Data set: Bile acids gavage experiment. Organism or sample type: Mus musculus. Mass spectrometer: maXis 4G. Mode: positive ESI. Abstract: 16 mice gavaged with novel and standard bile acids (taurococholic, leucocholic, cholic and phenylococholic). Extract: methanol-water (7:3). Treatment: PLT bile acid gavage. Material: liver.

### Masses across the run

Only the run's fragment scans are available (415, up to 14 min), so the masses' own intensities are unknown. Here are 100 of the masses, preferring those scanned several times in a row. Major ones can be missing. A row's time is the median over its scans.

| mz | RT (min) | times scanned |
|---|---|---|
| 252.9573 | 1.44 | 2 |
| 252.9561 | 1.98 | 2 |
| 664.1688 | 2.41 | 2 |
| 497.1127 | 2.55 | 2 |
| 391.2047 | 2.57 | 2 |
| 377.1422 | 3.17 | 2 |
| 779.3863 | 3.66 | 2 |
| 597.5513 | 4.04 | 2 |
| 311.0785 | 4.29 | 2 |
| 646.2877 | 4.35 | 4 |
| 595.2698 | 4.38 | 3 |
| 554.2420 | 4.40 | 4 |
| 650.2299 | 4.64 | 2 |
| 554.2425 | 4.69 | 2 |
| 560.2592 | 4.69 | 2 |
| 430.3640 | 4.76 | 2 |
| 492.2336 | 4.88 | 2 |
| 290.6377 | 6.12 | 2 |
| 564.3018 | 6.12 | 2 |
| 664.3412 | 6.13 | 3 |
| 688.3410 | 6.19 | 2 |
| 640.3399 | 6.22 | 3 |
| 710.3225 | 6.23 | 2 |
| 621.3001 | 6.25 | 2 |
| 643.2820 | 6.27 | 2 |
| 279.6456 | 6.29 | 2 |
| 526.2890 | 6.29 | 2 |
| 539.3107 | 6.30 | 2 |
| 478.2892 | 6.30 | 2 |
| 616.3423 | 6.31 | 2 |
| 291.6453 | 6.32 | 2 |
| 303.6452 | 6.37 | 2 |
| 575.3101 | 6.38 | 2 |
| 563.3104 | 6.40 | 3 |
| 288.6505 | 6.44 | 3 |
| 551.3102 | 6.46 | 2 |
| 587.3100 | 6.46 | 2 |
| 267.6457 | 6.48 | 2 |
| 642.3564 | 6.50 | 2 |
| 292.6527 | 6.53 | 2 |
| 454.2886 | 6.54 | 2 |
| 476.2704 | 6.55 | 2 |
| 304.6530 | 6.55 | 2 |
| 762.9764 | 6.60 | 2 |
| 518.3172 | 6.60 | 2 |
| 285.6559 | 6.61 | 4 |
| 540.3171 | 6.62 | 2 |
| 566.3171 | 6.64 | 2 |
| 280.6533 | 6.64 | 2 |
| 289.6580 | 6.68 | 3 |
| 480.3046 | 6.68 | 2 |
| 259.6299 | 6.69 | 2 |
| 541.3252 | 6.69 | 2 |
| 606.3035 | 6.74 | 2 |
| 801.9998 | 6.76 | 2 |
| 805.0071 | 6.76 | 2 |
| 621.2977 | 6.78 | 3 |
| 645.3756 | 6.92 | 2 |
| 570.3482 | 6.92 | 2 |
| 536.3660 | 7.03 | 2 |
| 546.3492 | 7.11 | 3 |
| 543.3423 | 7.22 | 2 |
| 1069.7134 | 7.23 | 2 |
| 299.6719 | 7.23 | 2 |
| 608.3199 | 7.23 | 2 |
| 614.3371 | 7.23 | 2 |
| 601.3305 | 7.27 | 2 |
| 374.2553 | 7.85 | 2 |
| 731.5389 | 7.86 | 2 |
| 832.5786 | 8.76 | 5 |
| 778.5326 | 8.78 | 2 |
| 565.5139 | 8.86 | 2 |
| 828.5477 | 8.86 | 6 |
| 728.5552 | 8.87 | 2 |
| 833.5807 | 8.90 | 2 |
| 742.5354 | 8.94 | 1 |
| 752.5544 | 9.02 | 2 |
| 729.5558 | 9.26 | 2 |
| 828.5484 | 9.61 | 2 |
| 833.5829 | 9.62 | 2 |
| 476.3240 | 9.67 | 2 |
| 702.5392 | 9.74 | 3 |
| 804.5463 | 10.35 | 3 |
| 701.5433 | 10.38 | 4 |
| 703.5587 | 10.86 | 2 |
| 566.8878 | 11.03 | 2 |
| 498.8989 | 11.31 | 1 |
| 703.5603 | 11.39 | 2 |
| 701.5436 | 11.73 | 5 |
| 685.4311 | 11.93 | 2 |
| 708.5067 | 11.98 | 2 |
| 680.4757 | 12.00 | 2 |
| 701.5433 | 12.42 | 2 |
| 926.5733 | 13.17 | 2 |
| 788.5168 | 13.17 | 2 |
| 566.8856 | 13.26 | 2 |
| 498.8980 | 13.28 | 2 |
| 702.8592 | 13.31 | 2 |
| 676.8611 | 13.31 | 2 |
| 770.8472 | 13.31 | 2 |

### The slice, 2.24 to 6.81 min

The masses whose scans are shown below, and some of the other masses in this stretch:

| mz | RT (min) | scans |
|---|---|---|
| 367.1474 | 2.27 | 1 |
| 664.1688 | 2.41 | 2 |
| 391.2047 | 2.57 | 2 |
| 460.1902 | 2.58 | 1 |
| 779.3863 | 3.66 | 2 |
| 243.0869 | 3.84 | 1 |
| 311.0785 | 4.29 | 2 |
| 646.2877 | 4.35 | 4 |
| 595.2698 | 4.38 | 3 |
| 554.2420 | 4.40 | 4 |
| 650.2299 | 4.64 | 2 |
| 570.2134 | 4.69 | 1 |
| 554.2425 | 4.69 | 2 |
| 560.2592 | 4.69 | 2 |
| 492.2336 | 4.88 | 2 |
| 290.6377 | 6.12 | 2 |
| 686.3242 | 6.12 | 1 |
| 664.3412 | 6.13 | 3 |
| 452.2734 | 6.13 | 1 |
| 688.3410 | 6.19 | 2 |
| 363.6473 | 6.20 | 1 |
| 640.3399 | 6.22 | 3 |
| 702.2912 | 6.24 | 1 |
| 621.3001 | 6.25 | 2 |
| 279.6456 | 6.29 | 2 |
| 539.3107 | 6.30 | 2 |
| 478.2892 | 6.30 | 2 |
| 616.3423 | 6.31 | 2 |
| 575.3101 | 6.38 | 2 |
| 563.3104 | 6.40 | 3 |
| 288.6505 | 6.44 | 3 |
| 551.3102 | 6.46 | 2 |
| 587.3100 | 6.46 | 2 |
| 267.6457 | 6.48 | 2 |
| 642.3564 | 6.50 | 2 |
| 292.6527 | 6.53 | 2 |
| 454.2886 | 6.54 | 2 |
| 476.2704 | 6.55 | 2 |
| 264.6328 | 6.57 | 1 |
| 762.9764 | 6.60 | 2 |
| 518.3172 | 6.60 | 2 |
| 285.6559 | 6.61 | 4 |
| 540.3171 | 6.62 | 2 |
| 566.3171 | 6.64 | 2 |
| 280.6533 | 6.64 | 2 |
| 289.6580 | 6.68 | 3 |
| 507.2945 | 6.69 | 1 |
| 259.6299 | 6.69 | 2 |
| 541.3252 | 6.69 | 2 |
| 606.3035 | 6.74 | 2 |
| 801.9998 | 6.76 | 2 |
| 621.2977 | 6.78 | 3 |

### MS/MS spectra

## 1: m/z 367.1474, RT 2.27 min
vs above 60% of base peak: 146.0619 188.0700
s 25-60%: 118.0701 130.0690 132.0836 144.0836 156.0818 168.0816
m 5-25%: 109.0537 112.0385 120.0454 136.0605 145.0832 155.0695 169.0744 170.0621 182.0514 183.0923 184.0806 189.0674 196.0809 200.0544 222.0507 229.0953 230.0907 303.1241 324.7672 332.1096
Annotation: Composition C17H23N2O7+; not identified further. This scan alone may not settle the call. Much of the strong signal is not assigned to this ion.

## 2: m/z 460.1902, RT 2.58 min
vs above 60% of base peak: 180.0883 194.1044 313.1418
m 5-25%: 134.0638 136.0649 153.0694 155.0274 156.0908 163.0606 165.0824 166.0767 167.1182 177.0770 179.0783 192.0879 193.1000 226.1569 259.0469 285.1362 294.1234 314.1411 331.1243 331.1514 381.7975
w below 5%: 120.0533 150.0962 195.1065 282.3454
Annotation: [M+H]+ of C20H25N7O6, probably 5-methyltetrahydrofolic acid, CN1c2c(nc(N)[nH]c2=O)NCC1CNc1ccc(C(=O)NC(CCC(=O)O)C(=O)O)cc1. Estimated probability 0.89. Likely class: Pteridines and derivatives.
Fragment ions: 153.0694: C12H9+; 167.1182: C9H15N2O+; 179.0783: C4H11N4O4+; 193.1000: C15H13+; 194.1044: C8H12N5O+; 259.0469: C11H7N4O4+; 285.1362: C15H17N4O2+ (loss of C5H9N3O4); 294.1234: C17H16N3O2+ (loss of C3H10N4O4); 331.1243: C10H17N7O6+•; 331.1514: C15H19N6O3+ (loss of C5H7NO3)
Structure candidates for C20H25N7O6 [M+H]+, most likely first: 5-methyltetrahydrofolic acid, CN1c2c(nc(N)[nH]c2=O)NCC1CNc1ccc(C(=O)NC(CCC(=O)O)C(=O)O)cc1 (89%); other (11%)

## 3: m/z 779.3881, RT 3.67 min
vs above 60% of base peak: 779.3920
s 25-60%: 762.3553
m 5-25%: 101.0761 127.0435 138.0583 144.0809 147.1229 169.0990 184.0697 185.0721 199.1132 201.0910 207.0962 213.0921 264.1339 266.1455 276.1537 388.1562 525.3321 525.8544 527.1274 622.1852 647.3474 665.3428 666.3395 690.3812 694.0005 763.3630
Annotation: Neutral losses: C5H8O4 to 647.3474. Fragments with one fitting formula: 144.0809 C10H10N+.

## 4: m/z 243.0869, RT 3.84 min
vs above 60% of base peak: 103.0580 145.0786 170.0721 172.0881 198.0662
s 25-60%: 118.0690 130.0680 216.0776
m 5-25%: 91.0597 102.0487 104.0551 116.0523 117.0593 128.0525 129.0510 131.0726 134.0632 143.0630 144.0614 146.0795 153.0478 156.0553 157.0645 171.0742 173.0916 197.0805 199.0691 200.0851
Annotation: [M+H]+ of lumichrome (C12H10N4O2); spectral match. Cc1cc2nc3[nH]c(=O)[nH]c(=O)c3nc2cc1C.
Fragment ions: 156.0553: C9H6N3+ (loss of C3H5NO2); 170.0721: C10H8N3+ (loss of C2H3NO2); 172.0881: C10H10N3+ (loss of C2HNO2); 198.0662: C11H8N3O+ (loss of CH3NO); 216.0776: C11H10N3O2+ (loss of HCN)

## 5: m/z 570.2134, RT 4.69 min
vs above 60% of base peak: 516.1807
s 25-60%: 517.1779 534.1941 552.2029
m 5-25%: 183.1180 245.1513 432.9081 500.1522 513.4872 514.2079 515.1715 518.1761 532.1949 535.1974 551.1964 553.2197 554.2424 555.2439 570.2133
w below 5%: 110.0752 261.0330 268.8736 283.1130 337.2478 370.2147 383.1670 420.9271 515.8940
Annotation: Neutral losses: 2 H2O to 534.1941.

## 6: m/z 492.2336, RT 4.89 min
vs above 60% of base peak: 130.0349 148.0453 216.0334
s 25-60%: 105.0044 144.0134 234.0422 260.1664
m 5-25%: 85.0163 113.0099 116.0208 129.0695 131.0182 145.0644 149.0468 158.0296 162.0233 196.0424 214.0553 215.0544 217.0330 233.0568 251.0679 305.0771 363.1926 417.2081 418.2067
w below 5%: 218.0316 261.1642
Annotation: Likely formula C21H37N3O8S ([M+H]+, ion C21H38N3O8S+). Estimated probability 0.96.
Fragment ions: 113.0099: C4H3NO3+•; 129.0695: C10H9+; 145.0644: C10H9O+; 158.0296: C2H8NO7+; 162.0233: C5H8NO3S+; 196.0424: C9H10NO2S+; 214.0553: C5H12NO8+; 216.0334: C8H10NO4S+; 218.0316: C4H12NO7S+; 233.0568: C11H9N2O4+; 234.0422: C8H12NO5S+; 251.0679: C11H11N2O5+; 417.2081: C19H33N2O6S+ (loss of C2H5NO2)
Structure candidates for C21H37N3O8S [M+H]+, most likely first: CCCCCCCCOC(=O)CCSCC(NC(=O)CCC(N)C(=O)O)C(=O)NCC(=O)O (in silico) (11%); CCCCC(CC)COC(=O)CCSCC(NC(=O)CCC(N)C(=O)O)C(=O)NCC(=O)O (in silico) (6%); other (83%)

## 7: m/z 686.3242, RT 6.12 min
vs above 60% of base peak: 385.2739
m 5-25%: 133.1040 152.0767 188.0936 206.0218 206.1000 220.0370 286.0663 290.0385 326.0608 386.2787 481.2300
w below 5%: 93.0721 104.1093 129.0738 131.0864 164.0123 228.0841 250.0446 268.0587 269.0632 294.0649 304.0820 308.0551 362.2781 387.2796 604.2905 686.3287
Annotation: Likely formula C31H54NO12P ([M+Na]+, ion C31H54NNaO12P+). This ion alone may not settle the call. Estimated probability 0.84.
Fragment ions: 228.0841: C8H15NNaO5+; 686.3287: precursor

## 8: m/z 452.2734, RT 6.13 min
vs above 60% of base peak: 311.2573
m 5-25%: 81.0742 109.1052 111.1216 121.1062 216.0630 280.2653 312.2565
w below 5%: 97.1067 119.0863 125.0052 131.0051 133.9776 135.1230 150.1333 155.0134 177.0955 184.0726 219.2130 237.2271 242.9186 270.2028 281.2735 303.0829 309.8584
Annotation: Fragments are those of a lysophosphatidylethanolamine. Mass fits LPE 16:1, C21H42NO7P, as [M+H]+.
Fragment ions: 216.0630: C5H15NO6P+; 280.2653: C18H34NO+ (loss of C3H9O6P); 311.2573: C19H35O3+ (loss of C2H8NO4P)

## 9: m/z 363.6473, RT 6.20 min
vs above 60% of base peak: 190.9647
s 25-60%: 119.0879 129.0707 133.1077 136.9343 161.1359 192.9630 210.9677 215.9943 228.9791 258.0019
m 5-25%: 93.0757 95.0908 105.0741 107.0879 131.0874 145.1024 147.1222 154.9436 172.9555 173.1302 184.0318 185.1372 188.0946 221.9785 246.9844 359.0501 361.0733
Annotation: Fragments with one fitting formula: 145.1024 C11H13+, 129.0707 C10H9+.

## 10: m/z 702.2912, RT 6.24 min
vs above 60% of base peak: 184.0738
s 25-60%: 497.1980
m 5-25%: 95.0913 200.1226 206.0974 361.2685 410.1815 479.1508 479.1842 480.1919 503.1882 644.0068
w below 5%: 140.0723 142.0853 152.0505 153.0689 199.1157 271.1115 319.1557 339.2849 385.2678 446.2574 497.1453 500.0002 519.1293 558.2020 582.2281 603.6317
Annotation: No annotation.

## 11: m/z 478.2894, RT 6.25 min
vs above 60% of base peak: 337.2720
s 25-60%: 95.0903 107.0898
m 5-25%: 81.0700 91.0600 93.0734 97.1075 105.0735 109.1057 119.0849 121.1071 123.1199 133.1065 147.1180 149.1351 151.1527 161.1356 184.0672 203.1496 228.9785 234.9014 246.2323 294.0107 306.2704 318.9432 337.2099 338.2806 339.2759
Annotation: Fragments are those of a lysophosphatidylethanolamine. Mass fits LPE 18:2, C23H44NO7P, as [M+H]+.
Fragment ions: 81.0700: C6H9+; 119.0849: C9H11+; 147.1180: C11H15+; 337.2720: C21H37O3+ (loss of C2H8NO4P); 338.2806: C17H41NO3P+ (loss of C6H4O4)

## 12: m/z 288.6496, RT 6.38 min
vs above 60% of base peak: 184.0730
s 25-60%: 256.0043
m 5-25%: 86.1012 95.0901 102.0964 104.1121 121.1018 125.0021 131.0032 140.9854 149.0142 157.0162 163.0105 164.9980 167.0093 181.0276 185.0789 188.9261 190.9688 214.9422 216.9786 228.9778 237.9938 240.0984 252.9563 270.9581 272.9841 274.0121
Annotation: No annotation.

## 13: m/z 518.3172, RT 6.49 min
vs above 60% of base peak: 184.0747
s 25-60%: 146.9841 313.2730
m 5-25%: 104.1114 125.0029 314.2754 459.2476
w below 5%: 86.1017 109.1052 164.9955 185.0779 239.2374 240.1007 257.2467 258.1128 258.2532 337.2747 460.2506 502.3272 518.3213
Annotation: Composition C24H50NNaO7P+; not identified further. Estimated probability 1.00. Likely class: Glycerophospholipids.
Fragment ions: 146.9841: C4H4O4P+; 313.2730: C19H37O3+; 459.2476: C21H41NaO7P+ (loss of C3H9N); 518.3213: precursor

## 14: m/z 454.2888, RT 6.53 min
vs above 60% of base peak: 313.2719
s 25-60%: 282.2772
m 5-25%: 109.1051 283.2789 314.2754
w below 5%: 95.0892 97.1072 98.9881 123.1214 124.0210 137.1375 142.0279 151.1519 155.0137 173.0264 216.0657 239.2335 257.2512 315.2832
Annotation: lysophosphatidylethanolamine; LPE 16:0; C21H44NO7P; [M+H]+. Branching and the place of the chain on the backbone are not determined.
Fragment ions: 313.2719: C19H37O3+ (loss of C2H8NO4P)

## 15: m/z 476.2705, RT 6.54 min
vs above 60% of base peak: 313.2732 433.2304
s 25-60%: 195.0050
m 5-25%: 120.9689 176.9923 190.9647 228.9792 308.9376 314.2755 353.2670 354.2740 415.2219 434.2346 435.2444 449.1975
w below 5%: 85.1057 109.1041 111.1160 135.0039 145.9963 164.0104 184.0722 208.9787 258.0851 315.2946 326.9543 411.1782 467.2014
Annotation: Comes out with scan 14, and together they fit one molecule, C21H44NO7P, as [M+H]+ there and [M+Na]+ here. [M+Na]+ of C21H44NO7P. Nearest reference: LPE 16:0; the fit is partial. Branching and the place of the chain on the backbone are not determined.
Fragment ions: 120.9689: C2H2O4P+; 176.9923: C3H7NaO5P+; 313.2732: C19H37O3+ (loss of C2H7NNaO4P); 353.2670: C19H38NaO4+ (loss of C2H6NO3P); 415.2219: C19H37NaO6P+ (loss of C2H7NO); 433.2304: C19H39NaO7P+ (loss of C2H5N)

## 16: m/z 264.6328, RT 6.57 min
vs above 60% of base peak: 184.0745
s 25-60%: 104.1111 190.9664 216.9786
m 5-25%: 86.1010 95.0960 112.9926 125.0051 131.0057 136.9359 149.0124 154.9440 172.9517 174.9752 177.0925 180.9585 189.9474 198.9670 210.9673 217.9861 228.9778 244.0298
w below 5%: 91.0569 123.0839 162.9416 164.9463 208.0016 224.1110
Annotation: Reads as inorganic or metal-containing ion. This scan alone may not settle the call. Estimated probability 0.77.

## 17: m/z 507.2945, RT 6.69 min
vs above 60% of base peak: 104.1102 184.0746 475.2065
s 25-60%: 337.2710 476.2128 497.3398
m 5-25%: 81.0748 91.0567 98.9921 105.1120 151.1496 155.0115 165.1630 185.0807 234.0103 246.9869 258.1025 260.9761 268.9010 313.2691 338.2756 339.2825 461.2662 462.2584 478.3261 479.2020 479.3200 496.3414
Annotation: Fragments with one fitting formula: 151.1496 C11H19+.

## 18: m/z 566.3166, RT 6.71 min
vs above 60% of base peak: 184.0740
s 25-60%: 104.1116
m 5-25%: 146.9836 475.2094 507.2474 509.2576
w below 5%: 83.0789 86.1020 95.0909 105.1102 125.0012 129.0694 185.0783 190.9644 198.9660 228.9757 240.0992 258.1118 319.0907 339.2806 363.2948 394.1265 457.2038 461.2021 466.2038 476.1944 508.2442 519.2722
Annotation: Composition C28H50NNaO7P+; not identified further. Estimated probability 1.00. Likely class: Glycerophospholipids.
Fragment ions: 146.9836: C4H4O4P+; 507.2474: C25H41NaO7P+ (loss of C3H9N)

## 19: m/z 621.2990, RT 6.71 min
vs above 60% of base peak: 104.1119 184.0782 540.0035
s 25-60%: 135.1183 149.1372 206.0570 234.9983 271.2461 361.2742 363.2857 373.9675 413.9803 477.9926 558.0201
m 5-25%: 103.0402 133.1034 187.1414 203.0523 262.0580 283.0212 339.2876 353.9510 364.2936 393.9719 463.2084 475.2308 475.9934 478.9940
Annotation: Composition C29H50O12P+; not identified further. This scan alone may not settle the call. Much of the strong signal is not assigned to this ion.

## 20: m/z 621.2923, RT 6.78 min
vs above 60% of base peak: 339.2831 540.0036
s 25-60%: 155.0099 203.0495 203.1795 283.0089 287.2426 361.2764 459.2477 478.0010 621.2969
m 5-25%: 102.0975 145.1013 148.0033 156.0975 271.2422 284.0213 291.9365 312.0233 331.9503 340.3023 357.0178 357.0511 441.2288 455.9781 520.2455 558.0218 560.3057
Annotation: Fragments with one fitting formula: 145.1013 C11H13+.

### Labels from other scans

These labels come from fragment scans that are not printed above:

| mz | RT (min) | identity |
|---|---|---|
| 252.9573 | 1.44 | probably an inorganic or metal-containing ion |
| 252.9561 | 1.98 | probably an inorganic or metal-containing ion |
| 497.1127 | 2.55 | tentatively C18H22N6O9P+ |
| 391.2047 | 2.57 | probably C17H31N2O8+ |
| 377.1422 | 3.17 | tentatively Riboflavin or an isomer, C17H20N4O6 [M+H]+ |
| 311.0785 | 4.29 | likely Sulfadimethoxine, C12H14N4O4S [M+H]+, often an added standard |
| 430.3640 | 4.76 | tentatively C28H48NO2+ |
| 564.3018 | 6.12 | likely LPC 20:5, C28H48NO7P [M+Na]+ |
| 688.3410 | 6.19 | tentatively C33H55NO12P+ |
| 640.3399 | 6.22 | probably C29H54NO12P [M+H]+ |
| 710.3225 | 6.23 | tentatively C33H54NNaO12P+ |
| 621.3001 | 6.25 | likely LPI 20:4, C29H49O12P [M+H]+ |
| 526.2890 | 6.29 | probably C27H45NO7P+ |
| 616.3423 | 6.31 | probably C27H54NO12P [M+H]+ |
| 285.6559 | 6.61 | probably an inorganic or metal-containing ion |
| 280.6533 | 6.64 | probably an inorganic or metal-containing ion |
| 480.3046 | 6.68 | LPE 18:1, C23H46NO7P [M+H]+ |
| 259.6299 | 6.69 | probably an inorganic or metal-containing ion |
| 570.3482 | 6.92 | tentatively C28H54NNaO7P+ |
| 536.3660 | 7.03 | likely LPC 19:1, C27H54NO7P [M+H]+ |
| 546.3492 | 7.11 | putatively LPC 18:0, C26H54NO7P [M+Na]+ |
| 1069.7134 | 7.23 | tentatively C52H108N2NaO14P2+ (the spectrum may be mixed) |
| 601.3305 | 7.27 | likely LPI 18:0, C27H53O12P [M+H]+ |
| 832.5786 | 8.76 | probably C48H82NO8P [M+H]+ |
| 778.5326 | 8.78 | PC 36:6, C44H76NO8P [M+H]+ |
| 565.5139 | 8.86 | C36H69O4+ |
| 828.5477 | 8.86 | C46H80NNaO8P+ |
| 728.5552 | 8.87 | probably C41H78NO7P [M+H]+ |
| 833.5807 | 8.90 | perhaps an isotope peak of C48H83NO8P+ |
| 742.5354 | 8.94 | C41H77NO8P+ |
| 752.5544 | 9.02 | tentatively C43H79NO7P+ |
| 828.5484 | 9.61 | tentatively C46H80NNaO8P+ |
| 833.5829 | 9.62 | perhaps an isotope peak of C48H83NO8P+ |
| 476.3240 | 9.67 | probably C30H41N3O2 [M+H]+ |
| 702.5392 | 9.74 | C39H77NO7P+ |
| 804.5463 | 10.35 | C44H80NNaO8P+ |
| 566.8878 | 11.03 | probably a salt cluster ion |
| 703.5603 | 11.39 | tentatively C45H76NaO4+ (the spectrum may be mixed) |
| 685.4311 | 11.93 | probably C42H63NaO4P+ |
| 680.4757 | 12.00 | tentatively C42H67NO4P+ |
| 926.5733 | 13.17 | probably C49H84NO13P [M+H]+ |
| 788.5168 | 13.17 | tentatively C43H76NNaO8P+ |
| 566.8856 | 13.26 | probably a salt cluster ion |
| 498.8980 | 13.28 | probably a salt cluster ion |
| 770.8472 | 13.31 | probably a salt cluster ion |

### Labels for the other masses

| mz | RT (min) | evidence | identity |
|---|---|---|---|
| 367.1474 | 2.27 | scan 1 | probably C17H23N2O7+ (the spectrum may be mixed) |
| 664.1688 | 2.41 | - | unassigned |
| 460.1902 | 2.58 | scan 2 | likely 5-methyltetrahydrofolic acid, C20H25N7O6 [M+H]+ |
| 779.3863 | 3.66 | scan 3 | unassigned |
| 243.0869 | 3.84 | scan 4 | putatively lumichrome, C12H10N4O2 [M+H]+ |
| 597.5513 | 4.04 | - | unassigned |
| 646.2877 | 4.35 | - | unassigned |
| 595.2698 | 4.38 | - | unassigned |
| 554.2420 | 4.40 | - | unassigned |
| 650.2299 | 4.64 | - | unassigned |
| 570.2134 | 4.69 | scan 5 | unassigned |
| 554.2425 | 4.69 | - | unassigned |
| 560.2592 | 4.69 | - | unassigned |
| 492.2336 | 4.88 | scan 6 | probably C21H37N3O8S [M+H]+ |
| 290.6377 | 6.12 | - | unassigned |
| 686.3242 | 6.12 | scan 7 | probably C31H54NO12P [M+Na]+ |
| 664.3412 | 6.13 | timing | probably [M+H]+ of the molecule that gives 686.3242 (C31H54NO12P) |
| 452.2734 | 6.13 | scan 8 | LPE 16:1, C21H42NO7P [M+H]+ |
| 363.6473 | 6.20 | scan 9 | unassigned |
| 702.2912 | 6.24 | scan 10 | unassigned |
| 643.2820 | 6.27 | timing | probably [M+Na]+ of the molecule that gives 621.3001 (likely LPI 20:4) |
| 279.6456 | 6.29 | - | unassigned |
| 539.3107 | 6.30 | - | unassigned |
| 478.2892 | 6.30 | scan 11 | LPE 18:2, C23H44NO7P [M+H]+ |
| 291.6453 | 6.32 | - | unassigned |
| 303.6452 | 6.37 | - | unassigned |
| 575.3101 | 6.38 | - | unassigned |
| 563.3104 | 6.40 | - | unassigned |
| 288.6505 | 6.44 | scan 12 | unassigned |
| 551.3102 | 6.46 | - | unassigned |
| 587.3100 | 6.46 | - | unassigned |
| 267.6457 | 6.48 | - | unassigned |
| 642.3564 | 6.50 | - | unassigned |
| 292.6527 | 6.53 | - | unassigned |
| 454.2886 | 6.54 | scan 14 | LPE 16:0, C21H44NO7P [M+H]+ |
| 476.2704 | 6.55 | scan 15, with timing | probably [M+Na]+ of the molecule that gives 454.2886 (LPE 16:0) |
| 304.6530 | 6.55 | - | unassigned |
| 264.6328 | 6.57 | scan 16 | probably an inorganic or metal-containing ion |
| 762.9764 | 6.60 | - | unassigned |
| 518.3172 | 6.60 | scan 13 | C24H50NNaO7P+ |
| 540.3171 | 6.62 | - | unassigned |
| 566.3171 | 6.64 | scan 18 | C28H50NNaO7P+ |
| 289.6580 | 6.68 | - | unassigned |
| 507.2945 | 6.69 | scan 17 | unassigned |
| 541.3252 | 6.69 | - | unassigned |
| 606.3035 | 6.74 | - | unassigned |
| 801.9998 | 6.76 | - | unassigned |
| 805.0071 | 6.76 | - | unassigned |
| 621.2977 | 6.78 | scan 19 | probably C29H50O12P+ (the spectrum may be mixed) |
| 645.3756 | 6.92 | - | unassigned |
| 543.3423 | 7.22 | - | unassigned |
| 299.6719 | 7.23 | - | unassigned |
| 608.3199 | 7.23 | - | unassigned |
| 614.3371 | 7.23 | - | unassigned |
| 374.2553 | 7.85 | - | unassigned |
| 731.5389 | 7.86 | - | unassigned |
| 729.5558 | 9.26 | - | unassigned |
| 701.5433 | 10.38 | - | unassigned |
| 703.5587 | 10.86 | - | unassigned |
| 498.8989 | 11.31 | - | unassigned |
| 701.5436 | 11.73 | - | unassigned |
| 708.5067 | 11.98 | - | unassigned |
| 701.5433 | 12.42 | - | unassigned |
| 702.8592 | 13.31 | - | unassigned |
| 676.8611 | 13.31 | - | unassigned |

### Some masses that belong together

- At 6.12 min, 2 masses probably come from one molecule, C31H54NO12P: 686.3242 [M+Na]+ and 664.3412 [M+H]+.
- At 6.25 min, 2 masses probably come from one molecule, likely LPI 20:4 (C29H49O12P): 621.3001 [M+H]+ and 643.2820 [M+Na]+.
- At 6.54 min, 2 masses probably come from one molecule, LPE 16:0 (C21H44NO7P): 454.2886 [M+H]+ and 476.2704 [M+Na]+.